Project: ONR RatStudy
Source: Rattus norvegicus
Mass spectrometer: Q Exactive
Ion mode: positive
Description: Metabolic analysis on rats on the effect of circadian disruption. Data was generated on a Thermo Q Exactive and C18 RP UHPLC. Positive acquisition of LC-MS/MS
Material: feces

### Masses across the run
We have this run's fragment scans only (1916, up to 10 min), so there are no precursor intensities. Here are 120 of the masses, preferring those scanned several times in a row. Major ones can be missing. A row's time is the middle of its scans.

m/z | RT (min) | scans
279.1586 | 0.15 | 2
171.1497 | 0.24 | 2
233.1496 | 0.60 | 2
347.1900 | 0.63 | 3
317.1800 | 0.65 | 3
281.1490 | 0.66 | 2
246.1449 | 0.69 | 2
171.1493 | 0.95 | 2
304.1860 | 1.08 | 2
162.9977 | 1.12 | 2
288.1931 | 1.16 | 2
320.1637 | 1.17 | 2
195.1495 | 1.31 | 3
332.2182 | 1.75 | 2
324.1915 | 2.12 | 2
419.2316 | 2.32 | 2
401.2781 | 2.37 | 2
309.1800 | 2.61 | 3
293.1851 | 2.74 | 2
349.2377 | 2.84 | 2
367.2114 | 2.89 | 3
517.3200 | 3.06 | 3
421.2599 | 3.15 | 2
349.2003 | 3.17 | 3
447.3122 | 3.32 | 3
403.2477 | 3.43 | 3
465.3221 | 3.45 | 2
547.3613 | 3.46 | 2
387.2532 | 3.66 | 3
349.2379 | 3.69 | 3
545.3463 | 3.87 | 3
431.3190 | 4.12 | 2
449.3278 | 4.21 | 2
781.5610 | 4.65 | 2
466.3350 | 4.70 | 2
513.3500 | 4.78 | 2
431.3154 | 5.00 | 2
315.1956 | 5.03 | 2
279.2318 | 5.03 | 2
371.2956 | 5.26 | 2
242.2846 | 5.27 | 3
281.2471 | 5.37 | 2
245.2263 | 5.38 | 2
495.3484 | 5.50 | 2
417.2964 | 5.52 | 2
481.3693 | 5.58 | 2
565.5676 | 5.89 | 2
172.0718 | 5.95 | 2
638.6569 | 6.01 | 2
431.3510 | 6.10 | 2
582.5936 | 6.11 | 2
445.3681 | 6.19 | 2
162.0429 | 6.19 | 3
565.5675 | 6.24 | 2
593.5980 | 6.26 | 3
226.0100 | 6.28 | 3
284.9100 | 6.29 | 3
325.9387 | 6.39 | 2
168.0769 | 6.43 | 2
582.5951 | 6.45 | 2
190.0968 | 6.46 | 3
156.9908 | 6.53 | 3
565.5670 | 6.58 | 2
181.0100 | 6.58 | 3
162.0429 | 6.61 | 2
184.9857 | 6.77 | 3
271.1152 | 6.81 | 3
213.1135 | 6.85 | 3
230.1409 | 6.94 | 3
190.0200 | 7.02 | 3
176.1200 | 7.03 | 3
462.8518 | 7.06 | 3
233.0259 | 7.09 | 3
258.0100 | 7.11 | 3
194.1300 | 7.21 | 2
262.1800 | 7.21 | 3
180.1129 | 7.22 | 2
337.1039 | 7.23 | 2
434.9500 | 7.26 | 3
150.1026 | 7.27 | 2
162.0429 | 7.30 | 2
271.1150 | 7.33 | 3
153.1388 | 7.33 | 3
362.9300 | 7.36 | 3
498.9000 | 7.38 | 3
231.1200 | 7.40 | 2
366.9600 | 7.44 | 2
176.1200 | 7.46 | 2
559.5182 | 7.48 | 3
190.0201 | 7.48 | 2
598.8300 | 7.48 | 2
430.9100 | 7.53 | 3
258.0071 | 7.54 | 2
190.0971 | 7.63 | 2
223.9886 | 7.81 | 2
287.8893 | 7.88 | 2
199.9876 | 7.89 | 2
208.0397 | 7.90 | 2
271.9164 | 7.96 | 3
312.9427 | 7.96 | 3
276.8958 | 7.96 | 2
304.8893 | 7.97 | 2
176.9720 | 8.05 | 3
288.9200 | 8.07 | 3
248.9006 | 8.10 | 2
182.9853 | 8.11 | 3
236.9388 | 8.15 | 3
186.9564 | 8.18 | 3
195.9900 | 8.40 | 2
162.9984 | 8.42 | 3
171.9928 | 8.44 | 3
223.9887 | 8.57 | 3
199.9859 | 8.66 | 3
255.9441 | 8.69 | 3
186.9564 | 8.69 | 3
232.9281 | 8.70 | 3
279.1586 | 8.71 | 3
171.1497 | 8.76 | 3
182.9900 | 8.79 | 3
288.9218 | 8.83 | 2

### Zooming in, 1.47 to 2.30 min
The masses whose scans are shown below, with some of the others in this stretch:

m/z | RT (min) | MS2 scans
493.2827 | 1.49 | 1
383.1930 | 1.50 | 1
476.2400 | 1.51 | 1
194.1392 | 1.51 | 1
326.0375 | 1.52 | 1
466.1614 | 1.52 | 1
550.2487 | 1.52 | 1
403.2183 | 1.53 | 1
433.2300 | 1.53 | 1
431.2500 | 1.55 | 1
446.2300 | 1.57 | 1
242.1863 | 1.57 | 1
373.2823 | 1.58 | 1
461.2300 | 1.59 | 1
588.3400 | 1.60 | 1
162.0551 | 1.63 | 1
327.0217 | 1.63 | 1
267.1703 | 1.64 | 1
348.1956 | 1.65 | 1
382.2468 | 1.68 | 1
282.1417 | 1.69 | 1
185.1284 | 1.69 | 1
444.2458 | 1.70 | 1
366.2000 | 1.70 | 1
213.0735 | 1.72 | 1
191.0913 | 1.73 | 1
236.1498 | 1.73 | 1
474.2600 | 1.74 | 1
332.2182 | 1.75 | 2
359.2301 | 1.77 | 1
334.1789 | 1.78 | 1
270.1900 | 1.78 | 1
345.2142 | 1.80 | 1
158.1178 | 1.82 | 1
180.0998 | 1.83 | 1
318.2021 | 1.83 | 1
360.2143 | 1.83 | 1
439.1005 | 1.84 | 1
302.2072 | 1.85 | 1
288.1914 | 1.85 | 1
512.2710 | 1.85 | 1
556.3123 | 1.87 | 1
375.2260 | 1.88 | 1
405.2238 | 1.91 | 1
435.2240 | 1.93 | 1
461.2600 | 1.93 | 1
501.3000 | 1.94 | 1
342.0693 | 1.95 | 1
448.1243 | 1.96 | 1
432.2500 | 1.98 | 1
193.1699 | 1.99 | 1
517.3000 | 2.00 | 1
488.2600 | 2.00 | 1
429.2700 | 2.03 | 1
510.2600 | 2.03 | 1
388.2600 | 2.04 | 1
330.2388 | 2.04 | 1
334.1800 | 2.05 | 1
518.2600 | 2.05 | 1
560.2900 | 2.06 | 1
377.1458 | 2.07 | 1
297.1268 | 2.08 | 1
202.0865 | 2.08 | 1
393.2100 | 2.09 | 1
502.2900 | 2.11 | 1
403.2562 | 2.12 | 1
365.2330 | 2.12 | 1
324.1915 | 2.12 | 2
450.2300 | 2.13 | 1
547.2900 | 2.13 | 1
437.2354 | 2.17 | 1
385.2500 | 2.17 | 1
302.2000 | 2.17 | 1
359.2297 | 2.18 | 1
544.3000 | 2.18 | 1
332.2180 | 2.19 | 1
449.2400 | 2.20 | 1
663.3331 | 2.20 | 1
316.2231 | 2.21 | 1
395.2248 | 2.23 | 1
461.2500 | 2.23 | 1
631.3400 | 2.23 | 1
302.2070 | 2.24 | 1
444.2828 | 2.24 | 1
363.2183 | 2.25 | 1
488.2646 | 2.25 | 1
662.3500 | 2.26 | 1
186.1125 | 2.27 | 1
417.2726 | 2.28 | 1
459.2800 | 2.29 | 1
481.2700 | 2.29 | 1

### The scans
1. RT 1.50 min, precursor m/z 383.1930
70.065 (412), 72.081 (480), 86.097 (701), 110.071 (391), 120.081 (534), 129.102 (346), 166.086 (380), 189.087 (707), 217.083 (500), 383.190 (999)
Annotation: Small ions: 120.081 C8H10N+, 86.097 C5H12N+, 72.081 C4H10N+, 70.065 C4H8N+. Formula candidates: C17H27N4O6+, score 0.14.

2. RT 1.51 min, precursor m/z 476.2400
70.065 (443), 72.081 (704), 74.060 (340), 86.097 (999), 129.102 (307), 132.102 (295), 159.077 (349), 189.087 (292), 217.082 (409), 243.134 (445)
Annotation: Small ions: 159.077 C6H11N2O3+, 86.097 C5H12N+, 74.060 C3H8NO+, 72.081 C4H10N+, 70.065 C4H8N+. Formula candidates: C24H34N3O7+, score 0.12.

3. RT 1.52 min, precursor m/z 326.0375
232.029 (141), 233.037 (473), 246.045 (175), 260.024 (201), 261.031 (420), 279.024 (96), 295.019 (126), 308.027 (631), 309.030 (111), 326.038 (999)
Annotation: [M+H]+ of C11H11N5O3S2, probably Urothion, CSc1c(C(O)CO)sc2nc3nc(N)[nH]c(=O)c3nc12.
Fragment ions:
  232.029: C9H6N5OS+ (C2H6O2S lost)
  233.037: C9H7N5OS+•
  246.045: C10H8N5OS+ (CH4O2S lost)
  260.024: C10H6N5O2S+
  261.031: C10H7N5O2S+•
  279.024: C10H9N5OS2+•
  295.019: C10H9N5O2S2+•
  308.027: C11H10N5O2S2+ (H2O lost)
  326.038: C11H12N5O3S2+ (precursor)
Possible structures for C11H11N5O3S2 [M+H]+ (probability):
  0.77 Urothion, CSc1c(C(O)CO)sc2nc3nc(N)[nH]c(=O)c3nc12
  0.23 something else

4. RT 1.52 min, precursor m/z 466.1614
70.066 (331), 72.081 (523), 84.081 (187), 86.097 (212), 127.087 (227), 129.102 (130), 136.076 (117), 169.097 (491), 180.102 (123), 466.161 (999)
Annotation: Small ions: 86.097 C5H12N+, 84.081 C5H10N+, 72.081 C4H10N+, 70.066 C4H8N+. Formula candidates: C24H24N3O7+, score 0.32.

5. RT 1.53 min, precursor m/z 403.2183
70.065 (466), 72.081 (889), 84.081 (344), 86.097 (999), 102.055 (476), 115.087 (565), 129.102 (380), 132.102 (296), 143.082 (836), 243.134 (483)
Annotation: Ion formula probably C17H31N4O7+.
Fragment ions:
  70.065: C4H8N+
  72.081: C4H10N+
  84.081: C5H10N+
  86.097: C5H12N+
  102.055: C4H8NO2+
  115.087: C5H11N2O+
  129.102: C6H13N2O+
  132.102: C6H14NO2+
  143.082: C6H11N2O2+
  243.134: C11H19N2O4+ (C6H12N2O3 lost)

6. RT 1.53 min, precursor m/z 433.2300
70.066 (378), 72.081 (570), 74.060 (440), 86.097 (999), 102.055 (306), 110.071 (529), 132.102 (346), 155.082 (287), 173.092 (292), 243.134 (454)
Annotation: C18H33N4O8+; most likely C18H32N4O8 as [M+H]+. No structure assigned. This scan alone may not settle the call.
Fragment ions:
  70.066: C4H8N+
  72.081: C4H10N+
  74.060: C3H8NO+
  86.097: C5H12N+
  102.055: C4H8NO2+
  110.071: C5H8N3+
  132.102: C6H14NO2+
  155.082: C7H11N2O2+
  173.092: C7H13N2O3+
  243.134: C11H19N2O4+ (C7H14N2O4 lost)

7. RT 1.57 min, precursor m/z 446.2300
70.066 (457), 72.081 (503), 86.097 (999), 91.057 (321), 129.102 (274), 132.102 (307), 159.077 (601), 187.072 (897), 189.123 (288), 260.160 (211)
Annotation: Small ions: 159.077 C6H11N2O3+, 86.097 C5H12N+, 72.081 C4H10N+, 70.066 C4H8N+.

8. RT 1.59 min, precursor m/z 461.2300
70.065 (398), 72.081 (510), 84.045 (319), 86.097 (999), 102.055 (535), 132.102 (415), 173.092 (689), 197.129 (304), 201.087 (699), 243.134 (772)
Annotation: Small ions: 102.055 C4H8NO2+, 86.097 C5H12N+, 84.045 C4H6NO+, 72.081 C4H10N+, 70.065 C4H8N+. Formula candidates: C24H33N2O7+, score 0.13.

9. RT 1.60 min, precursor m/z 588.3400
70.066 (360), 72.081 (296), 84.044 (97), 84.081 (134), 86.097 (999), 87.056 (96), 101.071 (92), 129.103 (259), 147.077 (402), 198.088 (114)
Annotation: Small ions: 147.077 C5H11N2O3+, 101.071 C4H9N2O+, 87.056 C3H7N2O+, 86.097 C5H12N+, 84.081 C5H10N+, 84.044 C4H6NO+, 72.081 C4H10N+, 70.066 C4H8N+.

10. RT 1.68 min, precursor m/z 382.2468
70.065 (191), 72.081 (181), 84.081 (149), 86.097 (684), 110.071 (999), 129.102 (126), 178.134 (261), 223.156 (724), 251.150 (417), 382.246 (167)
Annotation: [M+H]+ of C18H31N5O4; a weak lead is CCC(C)C(NC(=O)C(Cc1cnc[nH]1)NC(=O)C(N)CC(C)C)C(=O)O or something close to it.
Fragment ions:
  70.065: C4H8N+
  72.081: C4H10N+
  84.081: C5H10N+
  86.097: C5H12N+
  110.071: C5H8N3+
  129.102: C6H13N2O+
  178.134: C10H16N3+
  223.156: C11H19N4O+ (C7H13NO3 lost)
  251.150: C12H19N4O2+ (C6H13NO2 lost)
  382.246: C18H32N5O4+ (precursor)

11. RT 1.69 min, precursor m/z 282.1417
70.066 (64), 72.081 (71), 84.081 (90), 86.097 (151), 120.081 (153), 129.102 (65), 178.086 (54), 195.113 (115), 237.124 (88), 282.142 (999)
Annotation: C11H21N3NaO4+; most likely C11H21N3O4 as [M+Na]+. No structure assigned. This ion alone may not settle the call.
Fragment ions:
  70.066: C4H8N+
  72.081: C4H10N+
  84.081: C5H10N+ (C6H11N2NaO4 lost)
  86.097: C5H12N+ (C6H9N2NaO4 lost)
  120.081: C8H10N+
  129.102: C6H13N2O+ (C5H8NNaO3 lost)
  178.086: C10H12NO2+
  195.113: C10H15N2O2+
  282.142: C11H21N3NaO4+ (precursor)

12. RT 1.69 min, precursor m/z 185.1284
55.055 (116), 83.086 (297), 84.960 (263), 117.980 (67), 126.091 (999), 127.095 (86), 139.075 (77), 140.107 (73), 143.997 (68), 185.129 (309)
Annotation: C9H17N2O2+; most likely C9H16N2O2 as [M+H]+. No structure assigned. This scan alone may not settle the call.
Fragment ions:
  55.055: C4H7+ (C5H10N2O2 lost)
  83.086: C6H11+ (C3H6N2O2 lost)
  126.091: C7H12NO+ (C2H5NO lost)
  139.075: C8H11O2+ (CH6N2 lost)
  140.107: C8H14NO+ (CH3NO lost)
  185.129: C9H17N2O2+ (precursor)

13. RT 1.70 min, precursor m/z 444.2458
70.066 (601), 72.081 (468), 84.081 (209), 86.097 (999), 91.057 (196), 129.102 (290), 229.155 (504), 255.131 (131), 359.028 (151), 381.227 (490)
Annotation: Small ions: 86.097 C5H12N+, 84.081 C5H10N+, 72.081 C4H10N+, 70.066 C4H8N+.

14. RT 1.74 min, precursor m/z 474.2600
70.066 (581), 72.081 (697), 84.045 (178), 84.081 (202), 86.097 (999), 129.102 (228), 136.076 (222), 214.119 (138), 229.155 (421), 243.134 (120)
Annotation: Ion formula probably C20H36N5O8+.
Fragment ions:
  70.066: C4H8N+
  72.081: C4H10N+
  84.045: C4H6NO+
  84.081: C5H10N+
  86.097: C5H12N+
  129.102: C6H13N2O+
  136.076: C8H10NO+
  214.119: C9H16N3O3+
  229.155: C11H21N2O3+
  243.134: C11H19N2O4+

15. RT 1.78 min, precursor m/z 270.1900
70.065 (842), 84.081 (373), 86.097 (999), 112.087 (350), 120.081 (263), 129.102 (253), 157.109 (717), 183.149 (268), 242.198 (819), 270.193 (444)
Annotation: Ion formula probably C12H24N5O2+.
Fragment ions:
  70.065: C4H8N+
  84.081: C5H10N+ (C7H14N4O2 lost)
  86.097: C5H12N+ (C7H12N4O2 lost)
  112.087: C5H10N3+ (C7H14N2O2 lost)
  120.081: C8H10N+ (C4H14N4O2 lost)
  129.102: C6H13N2O+ (C6H11N3O lost)
  157.109: C6H13N4O+ (C6H11NO lost)
  183.149: C10H19N2O+ (C2H5N3O lost)
  242.198: C11H24N5O+ (CO lost)
  270.193: C12H24N5O2+ (precursor)

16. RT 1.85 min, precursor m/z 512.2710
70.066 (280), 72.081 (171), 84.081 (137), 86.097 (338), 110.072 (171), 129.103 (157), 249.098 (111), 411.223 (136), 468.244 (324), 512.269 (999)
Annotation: Small ions: 129.103 C6H13N2O+, 86.097 C5H12N+, 84.081 C5H10N+, 72.081 C4H10N+, 70.066 C4H8N+.

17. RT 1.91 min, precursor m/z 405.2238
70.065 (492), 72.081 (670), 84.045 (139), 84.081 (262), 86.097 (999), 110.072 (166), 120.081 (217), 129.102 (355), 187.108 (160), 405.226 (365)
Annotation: Formula candidates: C18H33N2O8+, score 0.73. Top candidate: [M+H]+ of C18H32N2O8. Assuming C18H33N2O8+: fragments: 187.108 C8H15N2O3+, 129.102 C6H13N2O+, 120.081 C8H10N+, 86.097 C5H12N+, 84.081 C5H10N+, 84.045 C4H6NO+, 72.081 C4H10N+, 70.065 C4H8N+.

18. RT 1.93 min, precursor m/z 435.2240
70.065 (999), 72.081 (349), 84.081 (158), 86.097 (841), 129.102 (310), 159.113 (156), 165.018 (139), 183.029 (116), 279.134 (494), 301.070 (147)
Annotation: Ion formula probably C21H31N4O6+. This ion alone may not settle the call.
Fragment ions:
  70.065: C4H8N+
  72.081: C4H10N+
  84.081: C5H10N+
  86.097: C5H12N+
  129.102: C6H13N2O+
  159.113: C7H15N2O2+
  165.018: C8H5O4+
  183.029: C8H7O5+
  279.134: C14H19N2O4+ (C7H12N2O2 lost)

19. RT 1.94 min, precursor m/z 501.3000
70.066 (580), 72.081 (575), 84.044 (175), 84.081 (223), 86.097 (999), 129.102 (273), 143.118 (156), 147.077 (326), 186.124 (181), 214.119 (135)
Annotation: Ion formula probably C22H41N6O7+. This ion alone may not settle the call.
Fragment ions:
  70.066: C4H8N+
  72.081: C4H10N+
  84.044: C4H6NO+
  84.081: C5H10N+
  86.097: C5H12N+
  129.102: C6H13N2O+
  143.118: C7H15N2O+
  147.077: C5H11N2O3+
  186.124: C8H16N3O2+
  214.119: C9H16N3O3+

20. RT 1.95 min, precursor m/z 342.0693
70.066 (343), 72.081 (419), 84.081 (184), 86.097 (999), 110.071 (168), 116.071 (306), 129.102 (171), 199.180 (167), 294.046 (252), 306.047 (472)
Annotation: Losses from the precursor: 2 H2O to 306.047. Small ions: 116.071 C5H10NO2+, 86.097 C5H12N+, 84.081 C5H10N+, 72.081 C4H10N+, 70.066 C4H8N+.

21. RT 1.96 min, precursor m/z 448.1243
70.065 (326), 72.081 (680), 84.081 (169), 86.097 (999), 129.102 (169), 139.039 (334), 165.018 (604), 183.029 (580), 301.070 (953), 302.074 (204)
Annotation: C21H22NO10+; most likely C21H21NO10 as [M+H]+. No structure assigned.
Fragment ions:
  70.065: C4H8N+
  72.081: C4H10N+
  84.081: C5H10N+
  86.097: C5H12N+
  139.039: C7H7O3+
  165.018: C8H5O4+
  183.029: C8H7O5+
  301.070: C16H13O6+ (C5H9NO4 lost)

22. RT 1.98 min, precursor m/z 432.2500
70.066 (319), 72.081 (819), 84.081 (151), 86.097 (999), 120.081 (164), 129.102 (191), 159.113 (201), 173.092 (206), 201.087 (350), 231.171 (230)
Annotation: Small ions: 120.081 C8H10N+, 86.097 C5H12N+, 84.081 C5H10N+, 72.081 C4H10N+, 70.066 C4H8N+. Formula candidates: C23H34N3O5+, score 0.22.

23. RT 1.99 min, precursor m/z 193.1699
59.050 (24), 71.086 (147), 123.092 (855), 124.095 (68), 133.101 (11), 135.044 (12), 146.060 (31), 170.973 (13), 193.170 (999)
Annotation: Ion formula probably C12H21N2+.
Fragment ions:
  71.086: C5H11+ (C7H10N2 lost)
  123.092: C7H11N2+ (C5H10 lost)
  193.170: C12H21N2+ (precursor)

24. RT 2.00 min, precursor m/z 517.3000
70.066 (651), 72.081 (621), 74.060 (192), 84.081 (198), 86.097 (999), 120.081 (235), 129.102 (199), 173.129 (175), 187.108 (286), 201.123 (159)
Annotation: Small ions: 120.081 C8H10N+, 86.097 C5H12N+, 84.081 C5H10N+, 74.060 C3H8NO+, 72.081 C4H10N+, 70.066 C4H8N+.

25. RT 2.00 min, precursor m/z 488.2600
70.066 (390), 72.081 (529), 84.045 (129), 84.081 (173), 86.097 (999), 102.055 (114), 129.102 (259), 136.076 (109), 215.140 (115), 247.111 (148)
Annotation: Small ions: 136.076 C8H10NO+, 102.055 C4H8NO2+, 86.097 C5H12N+, 84.081 C5H10N+, 84.045 C4H6NO+, 72.081 C4H10N+, 70.066 C4H8N+. Formula candidates: C22H38N3O9+, score 0.14.

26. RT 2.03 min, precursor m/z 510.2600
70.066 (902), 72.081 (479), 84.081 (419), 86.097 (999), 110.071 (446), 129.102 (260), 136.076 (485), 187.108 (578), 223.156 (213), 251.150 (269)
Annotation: Small ions: 86.097 C5H12N+, 84.081 C5H10N+, 72.081 C4H10N+, 70.066 C4H8N+. Formula candidates: C28H36N3O6+, score 0.08.

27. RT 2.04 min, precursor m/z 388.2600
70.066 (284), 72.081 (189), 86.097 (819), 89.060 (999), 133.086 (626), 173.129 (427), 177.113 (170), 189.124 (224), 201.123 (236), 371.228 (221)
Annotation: Small ions: 89.060 C4H9O2+, 86.097 C5H12N+, 72.081 C4H10N+, 70.066 C4H8N+.

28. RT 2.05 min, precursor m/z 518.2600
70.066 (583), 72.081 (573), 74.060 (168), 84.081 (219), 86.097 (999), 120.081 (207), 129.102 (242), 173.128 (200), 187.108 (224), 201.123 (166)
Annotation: Small ions: 120.081 C8H10N+, 86.097 C5H12N+, 84.081 C5H10N+, 74.060 C3H8NO+, 72.081 C4H10N+, 70.066 C4H8N+.

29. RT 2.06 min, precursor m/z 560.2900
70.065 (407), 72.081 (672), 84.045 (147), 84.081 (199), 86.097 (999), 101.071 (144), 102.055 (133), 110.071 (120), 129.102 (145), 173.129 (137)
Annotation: Small ions: 102.055 C4H8NO2+, 101.071 C4H9N2O+, 86.097 C5H12N+, 84.081 C5H10N+, 84.045 C4H6NO+, 72.081 C4H10N+, 70.065 C4H8N+.

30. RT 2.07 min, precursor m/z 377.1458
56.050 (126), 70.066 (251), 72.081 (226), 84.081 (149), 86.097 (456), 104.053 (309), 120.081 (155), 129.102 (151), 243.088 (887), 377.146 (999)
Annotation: [M+H]+ of C17H20N4O6, probably Riboflavin, Cc1cc2nc3c(=O)[nH]c(=O)nc-3n(CC(O)C(O)C(O)CO)c2cc1C.
Fragment ions:
  56.050: C3H6N+
  70.066: C4H8N+
  72.081: C4H10N+
  84.081: C5H10N+
  86.097: C5H12N+
  120.081: C8H10N+
  129.102: C6H13N2O+
  377.146: C17H21N4O6+ (precursor)
Possible structures for C17H20N4O6 [M+H]+ (probability):
  0.86 Riboflavin, Cc1cc2nc3c(=O)[nH]c(=O)nc-3n(CC(O)C(O)C(O)CO)c2cc1C
  0.14 something else

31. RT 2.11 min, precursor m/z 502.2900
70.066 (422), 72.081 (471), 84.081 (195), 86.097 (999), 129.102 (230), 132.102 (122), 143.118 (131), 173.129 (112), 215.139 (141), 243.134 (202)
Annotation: Ion formula probably C22H40N5O8+.
Fragment ions:
  70.066: C4H8N+
  72.081: C4H10N+
  84.081: C5H10N+
  86.097: C5H12N+
  129.102: C6H13N2O+
  132.102: C6H14NO2+
  143.118: C7H15N2O+
  173.129: C8H17N2O2+
  215.139: C10H19N2O3+
  243.134: C11H19N2O4+

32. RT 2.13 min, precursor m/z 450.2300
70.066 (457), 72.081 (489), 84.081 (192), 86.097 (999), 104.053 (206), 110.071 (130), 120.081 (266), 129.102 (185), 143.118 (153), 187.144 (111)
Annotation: Small ions: 120.081 C8H10N+, 86.097 C5H12N+, 84.081 C5H10N+, 72.081 C4H10N+, 70.066 C4H8N+.

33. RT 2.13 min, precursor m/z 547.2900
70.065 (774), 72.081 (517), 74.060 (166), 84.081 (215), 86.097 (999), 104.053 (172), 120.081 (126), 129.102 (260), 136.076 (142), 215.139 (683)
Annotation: Small ions: 136.076 C8H10NO+, 120.081 C8H10N+, 86.097 C5H12N+, 84.081 C5H10N+, 74.060 C3H8NO+, 72.081 C4H10N+, 70.065 C4H8N+.

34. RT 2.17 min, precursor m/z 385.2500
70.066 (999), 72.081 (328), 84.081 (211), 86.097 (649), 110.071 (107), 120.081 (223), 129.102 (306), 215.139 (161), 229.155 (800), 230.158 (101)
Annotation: Small ions: 120.081 C8H10N+, 86.097 C5H12N+, 84.081 C5H10N+, 72.081 C4H10N+, 70.066 C4H8N+. Formula candidates: C23H33N2O3+, score 0.25.

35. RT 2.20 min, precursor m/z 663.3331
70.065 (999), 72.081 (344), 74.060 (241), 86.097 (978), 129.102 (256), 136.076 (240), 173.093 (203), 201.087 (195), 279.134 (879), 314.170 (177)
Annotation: Small ions: 136.076 C8H10NO+, 86.097 C5H12N+, 74.060 C3H8NO+, 72.081 C4H10N+, 70.065 C4H8N+. Formula candidates: C30H51N2O14+, score 0.16.

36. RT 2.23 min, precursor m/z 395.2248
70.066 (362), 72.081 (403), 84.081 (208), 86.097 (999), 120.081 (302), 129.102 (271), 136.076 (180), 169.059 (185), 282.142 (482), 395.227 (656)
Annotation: Ion formula probably C17H32N4NaO5+.
Fragment ions:
  70.066: C4H8N+
  72.081: C4H10N+
  84.081: C5H10N+
  86.097: C5H12N+
  120.081: C8H10N+
  129.102: C6H13N2O+
  136.076: C8H10NO+
  169.059: C5H10N2NaO3+
  282.142: C11H21N3NaO4+ (C6H11NO lost)
  395.227: C17H32N4NaO5+ (precursor)

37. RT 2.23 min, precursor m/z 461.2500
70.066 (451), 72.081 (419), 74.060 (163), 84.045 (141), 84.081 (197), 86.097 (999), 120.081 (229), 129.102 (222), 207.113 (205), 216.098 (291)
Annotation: Small ions: 120.081 C8H10N+, 86.097 C5H12N+, 84.081 C5H10N+, 84.045 C4H6NO+, 74.060 C3H8NO+, 72.081 C4H10N+, 70.066 C4H8N+. Formula candidates: C21H37N2O9+, score 0.38.

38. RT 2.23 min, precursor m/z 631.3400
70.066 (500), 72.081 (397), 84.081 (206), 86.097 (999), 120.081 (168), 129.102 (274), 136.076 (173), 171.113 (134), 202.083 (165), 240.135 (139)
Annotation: C26H47N8O10+; most likely C26H46N8O10 as [M+H]+. No structure assigned. This scan alone may not settle the call.
Fragment ions:
  70.066: C4H8N+
  72.081: C4H10N+
  84.081: C5H10N+
  86.097: C5H12N+
  120.081: C8H10N+
  129.102: C6H13N2O+
  136.076: C8H10NO+
  171.113: C8H15N2O2+
  240.135: C11H18N3O3+

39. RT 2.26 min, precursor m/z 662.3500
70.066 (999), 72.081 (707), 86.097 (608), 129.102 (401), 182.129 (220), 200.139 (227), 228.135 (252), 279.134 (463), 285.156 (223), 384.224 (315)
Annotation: C31H48N7O9+; most likely C31H47N7O9 as [M+H]+. No structure assigned.
Fragment ions:
  70.066: C4H8N+
  72.081: C4H10N+
  86.097: C5H12N+
  129.102: C6H13N2O+
  182.129: C9H16N3O+
  200.139: C9H18N3O2+
  228.135: C10H18N3O3+
  279.134: C14H19N2O4+
Possible structures for C31H47N7O9 [M+H]+ (probability):
  0.19 CC(C)C(NC(=O)C(N)CCC(N)=O)C(=O)NCC(=O)NC(C(=O)N1CCCC1C(=O)NC(Cc1ccc(O)cc1)C(=O)O)C(C)C (in silico)
  0.81 something else

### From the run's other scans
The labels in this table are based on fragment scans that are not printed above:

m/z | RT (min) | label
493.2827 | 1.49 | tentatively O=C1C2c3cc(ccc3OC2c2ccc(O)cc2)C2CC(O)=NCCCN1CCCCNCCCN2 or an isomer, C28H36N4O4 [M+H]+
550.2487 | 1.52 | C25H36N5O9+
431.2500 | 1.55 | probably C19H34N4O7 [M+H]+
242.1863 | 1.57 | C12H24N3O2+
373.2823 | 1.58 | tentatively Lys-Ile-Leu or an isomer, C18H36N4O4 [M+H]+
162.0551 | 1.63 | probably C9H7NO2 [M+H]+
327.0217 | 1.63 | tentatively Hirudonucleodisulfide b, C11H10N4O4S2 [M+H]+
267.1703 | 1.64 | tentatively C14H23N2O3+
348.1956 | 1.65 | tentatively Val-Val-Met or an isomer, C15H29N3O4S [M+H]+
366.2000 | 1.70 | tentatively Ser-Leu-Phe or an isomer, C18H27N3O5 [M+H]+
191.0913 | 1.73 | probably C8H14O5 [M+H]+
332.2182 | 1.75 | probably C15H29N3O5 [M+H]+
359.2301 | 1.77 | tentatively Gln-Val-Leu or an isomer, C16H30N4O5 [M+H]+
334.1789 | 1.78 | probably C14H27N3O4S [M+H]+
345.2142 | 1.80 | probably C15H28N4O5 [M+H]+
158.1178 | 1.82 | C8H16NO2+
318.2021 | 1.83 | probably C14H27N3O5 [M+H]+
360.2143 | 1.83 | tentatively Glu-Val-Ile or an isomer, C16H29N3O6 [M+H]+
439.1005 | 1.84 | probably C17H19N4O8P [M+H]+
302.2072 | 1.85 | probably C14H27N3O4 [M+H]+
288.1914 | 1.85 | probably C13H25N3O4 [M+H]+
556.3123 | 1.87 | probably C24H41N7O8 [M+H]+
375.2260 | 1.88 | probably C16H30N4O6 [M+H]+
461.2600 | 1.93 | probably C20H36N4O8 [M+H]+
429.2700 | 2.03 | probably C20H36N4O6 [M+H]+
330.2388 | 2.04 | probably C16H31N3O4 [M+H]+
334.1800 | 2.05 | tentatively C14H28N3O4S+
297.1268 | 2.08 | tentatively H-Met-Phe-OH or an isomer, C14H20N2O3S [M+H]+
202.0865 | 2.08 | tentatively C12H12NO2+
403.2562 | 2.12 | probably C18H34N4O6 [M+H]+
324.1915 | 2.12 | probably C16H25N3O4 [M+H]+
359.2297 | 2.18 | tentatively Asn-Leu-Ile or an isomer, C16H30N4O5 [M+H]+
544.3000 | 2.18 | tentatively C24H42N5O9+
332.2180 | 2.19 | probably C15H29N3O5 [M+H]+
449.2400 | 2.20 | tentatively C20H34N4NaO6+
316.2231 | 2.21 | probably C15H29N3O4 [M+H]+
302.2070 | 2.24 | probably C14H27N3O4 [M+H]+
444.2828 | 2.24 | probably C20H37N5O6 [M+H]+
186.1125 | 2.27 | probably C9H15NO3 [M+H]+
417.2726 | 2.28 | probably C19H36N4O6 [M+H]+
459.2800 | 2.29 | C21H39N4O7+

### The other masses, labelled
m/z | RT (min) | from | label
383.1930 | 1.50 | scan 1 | unlabelled
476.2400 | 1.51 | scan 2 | unlabelled
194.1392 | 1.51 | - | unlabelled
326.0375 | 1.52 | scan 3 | likely Urothion, C11H11N5O3S2 [M+H]+
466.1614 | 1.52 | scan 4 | unlabelled
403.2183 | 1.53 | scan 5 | tentatively C17H31N4O7+
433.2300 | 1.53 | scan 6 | probably C18H32N4O8 [M+H]+
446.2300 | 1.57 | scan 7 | unlabelled
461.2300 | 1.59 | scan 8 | unlabelled
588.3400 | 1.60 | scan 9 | unlabelled
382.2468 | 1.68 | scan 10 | tentatively CCC(C)C(NC(=O)C(Cc1cnc[nH]1)NC(=O)C(N)CC(C)C)C(=O)O or an isomer, C18H31N5O4 [M+H]+
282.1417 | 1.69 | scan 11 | probably C11H21N3O4 [M+Na]+
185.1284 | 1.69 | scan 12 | probably C9H16N2O2 [M+H]+
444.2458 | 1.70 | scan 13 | unlabelled
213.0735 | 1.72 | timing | probably [M+Na]+ of the molecule that gives 191.0913 (C8H14O5)
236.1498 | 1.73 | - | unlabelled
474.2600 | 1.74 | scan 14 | tentatively C20H36N5O8+
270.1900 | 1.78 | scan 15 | tentatively C12H24N5O2+
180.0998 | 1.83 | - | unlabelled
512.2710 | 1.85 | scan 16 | unlabelled
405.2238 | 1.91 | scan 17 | unlabelled
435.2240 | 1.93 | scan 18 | tentatively C21H31N4O6+
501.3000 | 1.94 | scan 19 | tentatively C22H41N6O7+
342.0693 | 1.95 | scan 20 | unlabelled
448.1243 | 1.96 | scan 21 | probably C21H21NO10 [M+H]+
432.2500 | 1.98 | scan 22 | unlabelled
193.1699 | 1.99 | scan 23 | tentatively C12H21N2+
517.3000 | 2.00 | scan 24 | unlabelled
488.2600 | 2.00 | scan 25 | unlabelled
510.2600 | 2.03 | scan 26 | unlabelled
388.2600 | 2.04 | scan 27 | unlabelled
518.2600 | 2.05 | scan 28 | unlabelled
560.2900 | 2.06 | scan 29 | unlabelled
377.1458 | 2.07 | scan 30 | likely Riboflavin, C17H20N4O6 [M+H]+
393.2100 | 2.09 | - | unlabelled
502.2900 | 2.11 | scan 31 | tentatively C22H40N5O8+
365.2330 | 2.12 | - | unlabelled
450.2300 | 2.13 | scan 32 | unlabelled
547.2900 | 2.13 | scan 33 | unlabelled
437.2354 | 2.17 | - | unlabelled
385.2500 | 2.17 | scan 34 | unlabelled
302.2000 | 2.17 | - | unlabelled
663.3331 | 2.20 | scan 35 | unlabelled
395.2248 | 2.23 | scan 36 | tentatively C17H32N4NaO5+
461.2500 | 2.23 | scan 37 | unlabelled
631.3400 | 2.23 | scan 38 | probably C26H46N8O10 [M+H]+
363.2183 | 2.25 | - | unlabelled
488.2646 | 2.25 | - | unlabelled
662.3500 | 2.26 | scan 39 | probably C31H47N7O9 [M+H]+
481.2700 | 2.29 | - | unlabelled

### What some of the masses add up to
- At 1.73 min, 2 masses probably come from one molecule, C8H14O5: 191.0913 [M+H]+ and 213.0735 [M+Na]+.